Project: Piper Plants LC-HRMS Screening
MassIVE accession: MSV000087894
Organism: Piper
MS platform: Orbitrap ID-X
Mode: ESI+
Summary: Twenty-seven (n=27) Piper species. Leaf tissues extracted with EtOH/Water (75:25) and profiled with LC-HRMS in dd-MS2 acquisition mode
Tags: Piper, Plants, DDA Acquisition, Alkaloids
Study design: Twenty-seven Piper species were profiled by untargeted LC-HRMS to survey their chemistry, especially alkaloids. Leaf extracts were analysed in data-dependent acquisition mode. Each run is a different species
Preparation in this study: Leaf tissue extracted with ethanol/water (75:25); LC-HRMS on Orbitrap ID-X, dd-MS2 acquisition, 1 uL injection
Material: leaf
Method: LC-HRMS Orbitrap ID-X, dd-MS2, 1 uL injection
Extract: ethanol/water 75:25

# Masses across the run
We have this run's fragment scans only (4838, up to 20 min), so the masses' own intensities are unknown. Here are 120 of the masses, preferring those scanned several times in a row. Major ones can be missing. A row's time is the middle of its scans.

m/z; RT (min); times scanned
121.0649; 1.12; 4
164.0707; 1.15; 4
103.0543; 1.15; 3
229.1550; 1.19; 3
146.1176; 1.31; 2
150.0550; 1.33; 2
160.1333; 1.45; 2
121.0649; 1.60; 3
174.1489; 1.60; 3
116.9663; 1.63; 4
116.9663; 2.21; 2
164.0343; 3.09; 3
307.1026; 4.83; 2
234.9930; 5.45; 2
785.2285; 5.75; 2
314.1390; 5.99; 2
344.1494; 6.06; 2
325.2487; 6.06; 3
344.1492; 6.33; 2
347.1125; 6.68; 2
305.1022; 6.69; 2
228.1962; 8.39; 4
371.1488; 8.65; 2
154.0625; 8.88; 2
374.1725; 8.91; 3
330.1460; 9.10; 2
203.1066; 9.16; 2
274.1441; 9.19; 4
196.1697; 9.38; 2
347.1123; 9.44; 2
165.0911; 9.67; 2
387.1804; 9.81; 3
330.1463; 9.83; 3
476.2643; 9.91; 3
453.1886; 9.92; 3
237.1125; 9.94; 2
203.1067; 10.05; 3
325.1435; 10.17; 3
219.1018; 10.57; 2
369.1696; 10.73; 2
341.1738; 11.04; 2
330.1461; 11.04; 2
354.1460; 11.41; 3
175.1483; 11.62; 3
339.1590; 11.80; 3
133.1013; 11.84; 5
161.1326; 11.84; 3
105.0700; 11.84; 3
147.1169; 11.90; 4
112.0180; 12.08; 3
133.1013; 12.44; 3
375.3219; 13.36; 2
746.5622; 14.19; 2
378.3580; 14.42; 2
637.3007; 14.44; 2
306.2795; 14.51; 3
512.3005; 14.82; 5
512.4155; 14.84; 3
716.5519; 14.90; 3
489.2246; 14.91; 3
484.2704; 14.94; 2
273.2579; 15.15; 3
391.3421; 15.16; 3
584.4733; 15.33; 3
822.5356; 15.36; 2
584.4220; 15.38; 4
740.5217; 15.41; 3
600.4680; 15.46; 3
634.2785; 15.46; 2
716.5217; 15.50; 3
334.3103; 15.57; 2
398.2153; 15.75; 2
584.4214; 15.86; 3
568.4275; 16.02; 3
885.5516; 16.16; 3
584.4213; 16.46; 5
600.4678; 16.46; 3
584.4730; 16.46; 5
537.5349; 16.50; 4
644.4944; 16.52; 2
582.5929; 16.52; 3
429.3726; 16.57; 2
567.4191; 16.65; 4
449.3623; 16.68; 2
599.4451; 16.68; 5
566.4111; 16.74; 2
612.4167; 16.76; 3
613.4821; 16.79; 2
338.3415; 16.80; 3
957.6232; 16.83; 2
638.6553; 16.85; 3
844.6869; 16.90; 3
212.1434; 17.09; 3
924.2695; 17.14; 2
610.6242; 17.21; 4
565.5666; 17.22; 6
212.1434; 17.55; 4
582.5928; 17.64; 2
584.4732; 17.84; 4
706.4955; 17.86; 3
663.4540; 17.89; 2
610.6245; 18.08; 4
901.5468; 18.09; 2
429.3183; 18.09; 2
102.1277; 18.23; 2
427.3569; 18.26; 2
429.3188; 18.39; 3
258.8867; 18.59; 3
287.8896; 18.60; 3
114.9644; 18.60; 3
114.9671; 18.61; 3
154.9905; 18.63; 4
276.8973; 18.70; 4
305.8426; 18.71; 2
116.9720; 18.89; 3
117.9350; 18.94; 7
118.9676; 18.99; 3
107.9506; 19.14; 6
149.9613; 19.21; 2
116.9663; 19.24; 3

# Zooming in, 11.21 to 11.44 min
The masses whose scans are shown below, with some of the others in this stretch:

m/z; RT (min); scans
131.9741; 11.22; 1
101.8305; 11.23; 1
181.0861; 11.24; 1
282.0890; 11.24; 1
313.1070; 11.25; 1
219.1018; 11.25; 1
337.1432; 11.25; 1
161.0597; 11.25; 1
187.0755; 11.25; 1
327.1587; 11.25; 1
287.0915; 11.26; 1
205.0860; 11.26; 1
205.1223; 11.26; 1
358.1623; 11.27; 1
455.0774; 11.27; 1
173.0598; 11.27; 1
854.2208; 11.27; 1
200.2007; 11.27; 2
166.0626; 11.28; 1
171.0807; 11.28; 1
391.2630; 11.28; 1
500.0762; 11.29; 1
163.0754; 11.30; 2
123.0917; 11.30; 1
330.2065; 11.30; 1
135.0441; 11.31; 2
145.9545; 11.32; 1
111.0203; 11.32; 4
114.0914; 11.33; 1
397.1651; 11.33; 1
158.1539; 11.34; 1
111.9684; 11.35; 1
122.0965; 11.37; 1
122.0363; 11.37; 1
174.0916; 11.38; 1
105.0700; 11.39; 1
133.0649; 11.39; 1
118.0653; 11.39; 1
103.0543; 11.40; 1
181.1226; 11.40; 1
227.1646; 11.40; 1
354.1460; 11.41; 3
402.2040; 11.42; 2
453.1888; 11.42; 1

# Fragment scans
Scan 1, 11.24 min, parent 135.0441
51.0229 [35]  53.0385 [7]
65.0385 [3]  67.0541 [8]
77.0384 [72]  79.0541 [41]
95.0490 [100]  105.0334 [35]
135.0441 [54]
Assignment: Ion formula C8H7O2+; adduct and structure open.
Peak formulas, by exact mass: 51.0229: C4H3+ (C4H4O2 lost); 53.0385: C4H5+ (C4H2O2 lost); 77.0384: C6H5+ (C2H2O2 lost); 79.0541: C6H7+ (C2O2 lost); 105.0334: C7H5O+ (CH2O lost); 135.0441: C8H7O2+ precursor

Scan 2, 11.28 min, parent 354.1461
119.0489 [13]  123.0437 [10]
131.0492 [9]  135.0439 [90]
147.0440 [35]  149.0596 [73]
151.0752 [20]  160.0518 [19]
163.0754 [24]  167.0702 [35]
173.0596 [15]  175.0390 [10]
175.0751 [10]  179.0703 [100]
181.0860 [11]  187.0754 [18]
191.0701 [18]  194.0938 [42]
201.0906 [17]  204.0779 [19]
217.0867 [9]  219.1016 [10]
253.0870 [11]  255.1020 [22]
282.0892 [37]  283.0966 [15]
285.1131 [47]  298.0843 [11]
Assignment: Formula candidates: C16H21FN3O5+, score 0.83. Top candidate: [M+H]+ of C16H20FN3O5. If C16H21FN3O5+: assigned product ions: 285.1131 C14H18FO5+, 283.0966 C14H16FO5+, 255.1020 C13H16FO4+, 253.0870 C13H14FO4+, 217.0867 C10H14FO4+, 204.0779 C7H11FN3O3+, 201.0906 C13H13O2+, 194.0938 C6H13FN3O3+, 175.0751 C11H11O2+, 160.0518 C5H7FN3O2+, 151.0752 C9H11O2+, 149.0596 C9H9O2+, 135.0439 C8H7O2+, 123.0437 C7H7O2+, 119.0489 C8H7O+.

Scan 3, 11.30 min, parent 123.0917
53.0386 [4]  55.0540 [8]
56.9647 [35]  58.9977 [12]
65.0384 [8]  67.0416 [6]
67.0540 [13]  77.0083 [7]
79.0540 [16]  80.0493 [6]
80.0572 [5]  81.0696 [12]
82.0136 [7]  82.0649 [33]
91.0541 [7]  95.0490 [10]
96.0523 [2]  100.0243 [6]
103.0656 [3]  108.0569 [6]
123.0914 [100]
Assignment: Fragments with one fitting formula: 91.0541 C7H7+, 82.0649 C5H8N+, 81.0696 C6H9+, 80.0493 C5H6N+, 79.0540 C6H7+, 67.0540 C5H7+, 65.0384 C5H5+, 55.0540 C4H7+, 53.0386 C4H5+. Often a marker: 91.0541 (benzyl or tropylium); isomers are possible.

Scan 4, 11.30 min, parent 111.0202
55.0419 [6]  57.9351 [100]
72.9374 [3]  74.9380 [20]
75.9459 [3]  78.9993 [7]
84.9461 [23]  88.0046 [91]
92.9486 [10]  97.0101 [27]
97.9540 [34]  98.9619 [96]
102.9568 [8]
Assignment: Likely inorganic or metal-containing ion.

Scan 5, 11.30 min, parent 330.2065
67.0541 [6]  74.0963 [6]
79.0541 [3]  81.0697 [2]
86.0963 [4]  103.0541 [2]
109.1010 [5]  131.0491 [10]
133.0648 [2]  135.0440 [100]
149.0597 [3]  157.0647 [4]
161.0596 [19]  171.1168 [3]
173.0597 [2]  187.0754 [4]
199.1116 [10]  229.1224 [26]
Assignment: Ion formula C20H28NO3+; adduct and structure open.
Peak formulas, by exact mass: 67.0541: C5H7+; 74.0963: C4H12N+; 109.1010: C8H13+; 131.0491: C9H7O+ (C11H21NO2 lost); 135.0440: C8H7O2+ (C12H21NO lost); 161.0596: C10H9O2+ (C10H19NO lost); 187.0754: C12H11O2+ (C8H17NO lost); 199.1116: C14H15O+ (C6H13NO2 lost); 229.1224: C15H17O2+ (C5H11NO lost)

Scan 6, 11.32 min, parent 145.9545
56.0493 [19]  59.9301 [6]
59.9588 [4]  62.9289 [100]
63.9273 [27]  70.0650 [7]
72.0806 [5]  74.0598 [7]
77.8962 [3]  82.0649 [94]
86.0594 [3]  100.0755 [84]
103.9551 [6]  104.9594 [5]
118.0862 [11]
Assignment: No confident match or formula.

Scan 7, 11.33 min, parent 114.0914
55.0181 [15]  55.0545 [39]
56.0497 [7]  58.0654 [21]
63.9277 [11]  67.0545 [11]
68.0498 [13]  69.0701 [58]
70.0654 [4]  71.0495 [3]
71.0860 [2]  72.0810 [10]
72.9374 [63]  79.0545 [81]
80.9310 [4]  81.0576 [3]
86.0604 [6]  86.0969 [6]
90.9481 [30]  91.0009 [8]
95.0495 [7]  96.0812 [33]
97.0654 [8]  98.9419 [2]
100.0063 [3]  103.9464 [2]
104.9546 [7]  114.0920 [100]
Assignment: Likely formula C6H11NO ([M+H]+, ion C6H12NO+).
Peak formulas, by exact mass: 55.0181: C3H3O+ (C3H9N lost); 55.0545: C4H7+ (C2H5NO lost); 56.0497: C3H6N+ (C3H6O lost); 58.0654: C3H8N+ (C3H4O lost); 67.0545: C5H7+ (CH5NO lost); 68.0498: C4H6N+ (C2H6O lost); 69.0701: C5H9+ (CH3NO lost); 70.0654: C4H8N+ (C2H4O lost); 72.0810: C4H10N+ (C2H2O lost); 79.0545: C6H7+ (H2O + NH3 lost); 86.0604: C4H8NO+ (C2H4 lost); 86.0969: C5H12N+ (CO lost); 96.0812: C6H10N+ (H2O lost); 97.0654: C6H9O+ (NH3 lost); 114.0920: C6H12NO+ precursor
Ranked candidates: Caprolactam, OC1=NCCCCC1 as [M+H]+ 12%; Aminocaproic acid, NCCCCCC(=O)O as [M+H-H2O]+ 4%; Leucine, CC(C)CC(N)C(=O)O as [M+H-H2O]+ 4%; 3-iminohexan-2-one, CCCC(=N)C(C)=O as [M+H]+ 3%; not listed 77%

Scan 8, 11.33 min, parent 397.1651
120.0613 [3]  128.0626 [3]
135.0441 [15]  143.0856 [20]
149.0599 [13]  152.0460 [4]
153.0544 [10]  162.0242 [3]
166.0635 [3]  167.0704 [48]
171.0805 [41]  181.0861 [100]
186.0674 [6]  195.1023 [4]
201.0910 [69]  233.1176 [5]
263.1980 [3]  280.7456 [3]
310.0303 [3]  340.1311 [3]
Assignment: Tentative composition C23H25O6+. Another ion of the same compound would help confirm this.
Peak formulas, by exact mass: 135.0441: C8H7O2+; 143.0856: C11H11+; 149.0599: C9H9O2+; 153.0544: C8H9O3+; 167.0704: C9H11O3+; 171.0805: C12H11O+; 181.0861: C10H13O3+; 201.0910: C13H13O2+ (C10H12O4 lost); 233.1176: C14H17O3+ (C9H8O3 lost)

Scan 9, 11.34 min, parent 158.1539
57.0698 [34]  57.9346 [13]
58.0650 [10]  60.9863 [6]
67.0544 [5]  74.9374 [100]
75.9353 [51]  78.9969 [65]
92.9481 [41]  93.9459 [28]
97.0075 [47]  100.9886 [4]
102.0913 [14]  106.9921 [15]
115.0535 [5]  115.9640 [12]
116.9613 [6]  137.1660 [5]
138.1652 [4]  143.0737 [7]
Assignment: Tentative composition C9H20NO+. Some main peaks are unassigned, so the spectrum may be mixed.

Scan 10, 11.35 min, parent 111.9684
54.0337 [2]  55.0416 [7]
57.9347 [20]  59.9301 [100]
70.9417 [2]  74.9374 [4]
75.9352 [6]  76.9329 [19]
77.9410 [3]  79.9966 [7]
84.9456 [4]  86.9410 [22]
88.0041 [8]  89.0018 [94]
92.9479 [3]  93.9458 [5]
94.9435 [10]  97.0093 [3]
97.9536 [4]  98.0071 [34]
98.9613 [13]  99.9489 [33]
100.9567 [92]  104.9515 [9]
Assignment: Likely inorganic or metal-containing ion.

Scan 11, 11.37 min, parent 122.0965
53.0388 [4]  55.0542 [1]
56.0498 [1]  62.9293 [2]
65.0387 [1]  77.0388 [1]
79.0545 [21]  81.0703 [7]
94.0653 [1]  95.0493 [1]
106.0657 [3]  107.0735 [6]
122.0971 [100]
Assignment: Ion formula C8H12N+; adduct and structure open. Likely class: Pyridines and derivatives.
Peak formulas, by exact mass: 53.0388: C4H5+ (C4H7N lost); 65.0387: C5H5+ (C3H7N lost); 77.0388: C6H5+ (C2H7N lost); 79.0545: C6H7+ (C2H5N lost); 81.0703: C6H9+ (C2H3N lost); 94.0653: C6H8N+ (C2H4 lost); 106.0657: C7H8N+ (CH4 lost); 107.0735: C7H9N+•; 122.0971: C8H12N+ precursor

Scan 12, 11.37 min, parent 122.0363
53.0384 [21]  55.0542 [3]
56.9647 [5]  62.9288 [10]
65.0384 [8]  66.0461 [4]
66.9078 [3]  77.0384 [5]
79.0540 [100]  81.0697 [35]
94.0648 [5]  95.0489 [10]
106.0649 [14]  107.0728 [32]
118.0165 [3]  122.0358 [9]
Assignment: Fragments with one fitting formula: 77.0384 C6H5+, 65.0384 C5H5+, 53.0384 C4H5+.

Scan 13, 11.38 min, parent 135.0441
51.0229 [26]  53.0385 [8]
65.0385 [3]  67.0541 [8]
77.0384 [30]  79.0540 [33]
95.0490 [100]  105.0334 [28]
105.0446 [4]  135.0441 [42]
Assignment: Ion formula C8H7O2+; adduct and structure open.
Peak formulas, by exact mass: 51.0229: C4H3+ (C4H4O2 lost); 53.0385: C4H5+ (C4H2O2 lost); 77.0384: C6H5+ (C2H2O2 lost); 79.0540: C6H7+ (C2O2 lost); 105.0334: C7H5O+ (CH2O lost); 135.0441: C8H7O2+ precursor

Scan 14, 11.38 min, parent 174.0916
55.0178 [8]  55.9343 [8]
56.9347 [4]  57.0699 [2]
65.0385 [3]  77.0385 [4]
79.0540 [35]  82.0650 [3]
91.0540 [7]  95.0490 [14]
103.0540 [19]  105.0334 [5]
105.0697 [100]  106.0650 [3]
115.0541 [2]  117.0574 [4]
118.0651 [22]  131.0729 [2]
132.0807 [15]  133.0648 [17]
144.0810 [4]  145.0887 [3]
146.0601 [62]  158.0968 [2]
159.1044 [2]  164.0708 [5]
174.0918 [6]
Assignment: Likely formula C11H11NO ([M+H]+, ion C11H12NO+).
Peak formulas, by exact mass: 55.0178: C3H3O+ (C8H9N lost); 79.0540: C6H7+ (C5H5NO lost); 91.0540: C7H7+ (C4H5NO lost); 95.0490: C6H7O+ (C5H5N lost); 103.0540: C8H7+ (C3H5NO lost); 105.0334: C7H5O+ (C4H7N lost); 105.0697: C8H9+ (C3H3NO lost); 118.0651: C8H8N+ (C3H4O lost); 132.0807: C9H10N+ (C2H2O lost); 133.0648: C9H9O+ (C2H3N lost); 146.0601: C9H8NO+ (C2H4 lost); 174.0918: C11H12NO+ precursor

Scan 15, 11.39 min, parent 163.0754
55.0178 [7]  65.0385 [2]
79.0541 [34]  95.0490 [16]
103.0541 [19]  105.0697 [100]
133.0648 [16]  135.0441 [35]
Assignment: Ion formula C10H11O2+; adduct and structure open.
Peak formulas, by exact mass: 55.0178: C3H3O+ (C7H8O lost); 79.0541: C6H7+ (C4H4O2 lost); 95.0490: C6H7O+ (C4H4O lost); 103.0541: C8H7+ (C2H4O2 lost); 105.0697: C8H9+ (C2H2O2 lost); 133.0648: C9H9O+ (CH2O lost); 135.0441: C8H7O2+ (C2H4 lost)

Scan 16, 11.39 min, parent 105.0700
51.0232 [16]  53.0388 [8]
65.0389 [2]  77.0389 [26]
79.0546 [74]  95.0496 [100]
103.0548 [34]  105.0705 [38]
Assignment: Ion formula C8H9+; adduct and structure open.

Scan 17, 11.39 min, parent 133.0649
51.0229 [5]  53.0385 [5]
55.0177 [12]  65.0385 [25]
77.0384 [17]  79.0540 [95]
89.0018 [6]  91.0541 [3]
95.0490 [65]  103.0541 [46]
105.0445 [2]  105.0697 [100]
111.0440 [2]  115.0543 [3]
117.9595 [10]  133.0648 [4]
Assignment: Ion formula C9H9O+; adduct and structure open.
Peak formulas, by exact mass: 51.0229: C4H3+ (C5H6O lost); 53.0385: C4H5+ (C5H4O lost); 55.0177: C3H3O+ (C6H6 lost); 65.0385: C5H5+ (C4H4O lost); 77.0384: C6H5+ (C3H4O lost); 79.0540: C6H7+ (C3H2O lost); 95.0490: C6H7O+ (C3H2 lost); 103.0541: C8H7+ (CH2O lost); 105.0697: C8H9+ (CO lost); 133.0648: C9H9O+ precursor

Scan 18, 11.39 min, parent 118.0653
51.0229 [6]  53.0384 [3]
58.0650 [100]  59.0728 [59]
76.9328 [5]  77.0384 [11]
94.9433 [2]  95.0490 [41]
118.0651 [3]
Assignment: Ion formula C8H8N+; adduct and structure open.

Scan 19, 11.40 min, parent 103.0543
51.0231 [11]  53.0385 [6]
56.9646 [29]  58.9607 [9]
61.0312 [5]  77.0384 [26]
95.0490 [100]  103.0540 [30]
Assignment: Ion formula C8H7+; adduct and structure open. Possibly formed in the source. Some main peaks are unassigned, so the spectrum may be mixed.

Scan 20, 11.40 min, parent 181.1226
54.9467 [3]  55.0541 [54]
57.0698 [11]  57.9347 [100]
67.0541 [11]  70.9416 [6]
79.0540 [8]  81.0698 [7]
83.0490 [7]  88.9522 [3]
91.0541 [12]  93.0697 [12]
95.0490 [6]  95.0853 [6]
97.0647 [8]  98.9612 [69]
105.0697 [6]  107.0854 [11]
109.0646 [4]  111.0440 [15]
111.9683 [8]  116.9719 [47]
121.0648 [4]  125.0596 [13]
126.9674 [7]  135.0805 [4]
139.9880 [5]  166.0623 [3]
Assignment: Likely formula C11H16O2 ([M+H]+, ion C11H17O2+). Some main peaks are unassigned, so the spectrum may be mixed.

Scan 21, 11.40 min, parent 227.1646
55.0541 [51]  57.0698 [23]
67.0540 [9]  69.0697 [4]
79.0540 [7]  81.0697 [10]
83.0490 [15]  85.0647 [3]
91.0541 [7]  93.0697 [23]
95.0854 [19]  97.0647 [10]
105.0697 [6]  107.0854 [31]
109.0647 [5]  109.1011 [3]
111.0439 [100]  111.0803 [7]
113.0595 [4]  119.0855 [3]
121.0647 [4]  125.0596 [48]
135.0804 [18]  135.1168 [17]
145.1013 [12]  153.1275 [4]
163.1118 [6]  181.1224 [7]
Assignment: Likely formula C13H22O3 ([M+H]+, ion C13H23O3+).
Peak formulas, by exact mass: 55.0541: C4H7+ (C9H16O3 lost); 57.0698: C4H9+ (C9H14O3 lost); 67.0540: C5H7+ (C8H16O3 lost); 69.0697: C5H9+ (C8H14O3 lost); 79.0540: C6H7+ (C7H16O3 lost); 81.0697: C6H9+ (C7H14O3 lost); 83.0490: C5H7O+ (C8H16O2 lost); 91.0541: C7H7+; 93.0697: C7H9+ (C6H14O3 lost); 95.0854: C7H11+ (C6H12O3 lost); 97.0647: C6H9O+ (C7H14O2 lost); 105.0697: C8H9+; 107.0854: C8H11+ (C5H12O3 lost); 109.0647: C7H9O+ (C6H14O2 lost); 111.0439: C6H7O2+ (C7H16O lost); 111.0803: C7H11O+ (C6H12O2 lost); 121.0647: C8H9O+; 125.0596: C7H9O2+ (C6H14O lost); 135.1168: C10H15+ (C3H8O3 lost); 145.1013: C11H13+; 163.1118: C11H15O+; 181.1224: C11H17O2+ (C2H6O lost)

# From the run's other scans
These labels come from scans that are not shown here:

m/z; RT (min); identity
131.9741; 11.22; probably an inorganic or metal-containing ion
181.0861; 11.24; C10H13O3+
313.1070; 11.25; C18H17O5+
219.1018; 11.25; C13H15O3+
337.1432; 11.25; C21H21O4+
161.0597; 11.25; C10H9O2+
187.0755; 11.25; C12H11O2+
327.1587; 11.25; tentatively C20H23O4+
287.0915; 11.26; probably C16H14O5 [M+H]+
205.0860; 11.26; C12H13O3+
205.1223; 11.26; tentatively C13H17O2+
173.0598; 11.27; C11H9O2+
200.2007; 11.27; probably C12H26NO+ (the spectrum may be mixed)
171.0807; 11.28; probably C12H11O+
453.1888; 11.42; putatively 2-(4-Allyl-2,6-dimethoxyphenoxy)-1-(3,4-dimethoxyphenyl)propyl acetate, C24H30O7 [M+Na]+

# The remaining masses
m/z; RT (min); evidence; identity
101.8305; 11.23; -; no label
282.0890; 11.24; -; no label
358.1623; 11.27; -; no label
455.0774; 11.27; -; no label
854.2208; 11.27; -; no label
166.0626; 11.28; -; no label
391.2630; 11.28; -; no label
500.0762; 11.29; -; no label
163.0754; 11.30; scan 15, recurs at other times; C10H11O2+ (perhaps background, or a peak's tail)
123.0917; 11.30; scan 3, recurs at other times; no label (perhaps background, or a peak's tail)
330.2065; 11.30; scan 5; C20H28NO3+
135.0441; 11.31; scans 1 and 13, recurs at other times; C8H7O2+ (perhaps background, or a peak's tail)
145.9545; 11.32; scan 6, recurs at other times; no label (perhaps background, or a peak's tail)
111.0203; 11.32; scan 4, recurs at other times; probably an inorganic or metal-containing ion (perhaps background, or a peak's tail)
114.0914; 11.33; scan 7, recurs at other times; probably C6H11NO [M+H]+ (perhaps background, or a peak's tail)
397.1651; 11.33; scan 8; tentatively C23H25O6+
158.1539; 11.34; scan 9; tentatively C9H20NO+ (the spectrum may be mixed)
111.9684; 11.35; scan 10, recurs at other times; probably an inorganic or metal-containing ion (perhaps background, or a peak's tail)
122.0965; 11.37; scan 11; C8H12N+
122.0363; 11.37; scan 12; no label
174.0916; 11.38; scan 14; probably C11H11NO [M+H]+
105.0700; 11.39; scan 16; probably C8H9+
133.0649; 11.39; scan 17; C9H9O+
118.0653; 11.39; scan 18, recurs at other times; probably C8H8N+ (perhaps background, or a peak's tail)
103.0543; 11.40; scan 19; probably C8H7+ (the spectrum may be mixed)
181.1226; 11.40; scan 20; probably C11H16O2 [M+H]+ (the spectrum may be mixed)
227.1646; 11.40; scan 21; probably C13H22O3 [M+H]+
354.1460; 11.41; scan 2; no label
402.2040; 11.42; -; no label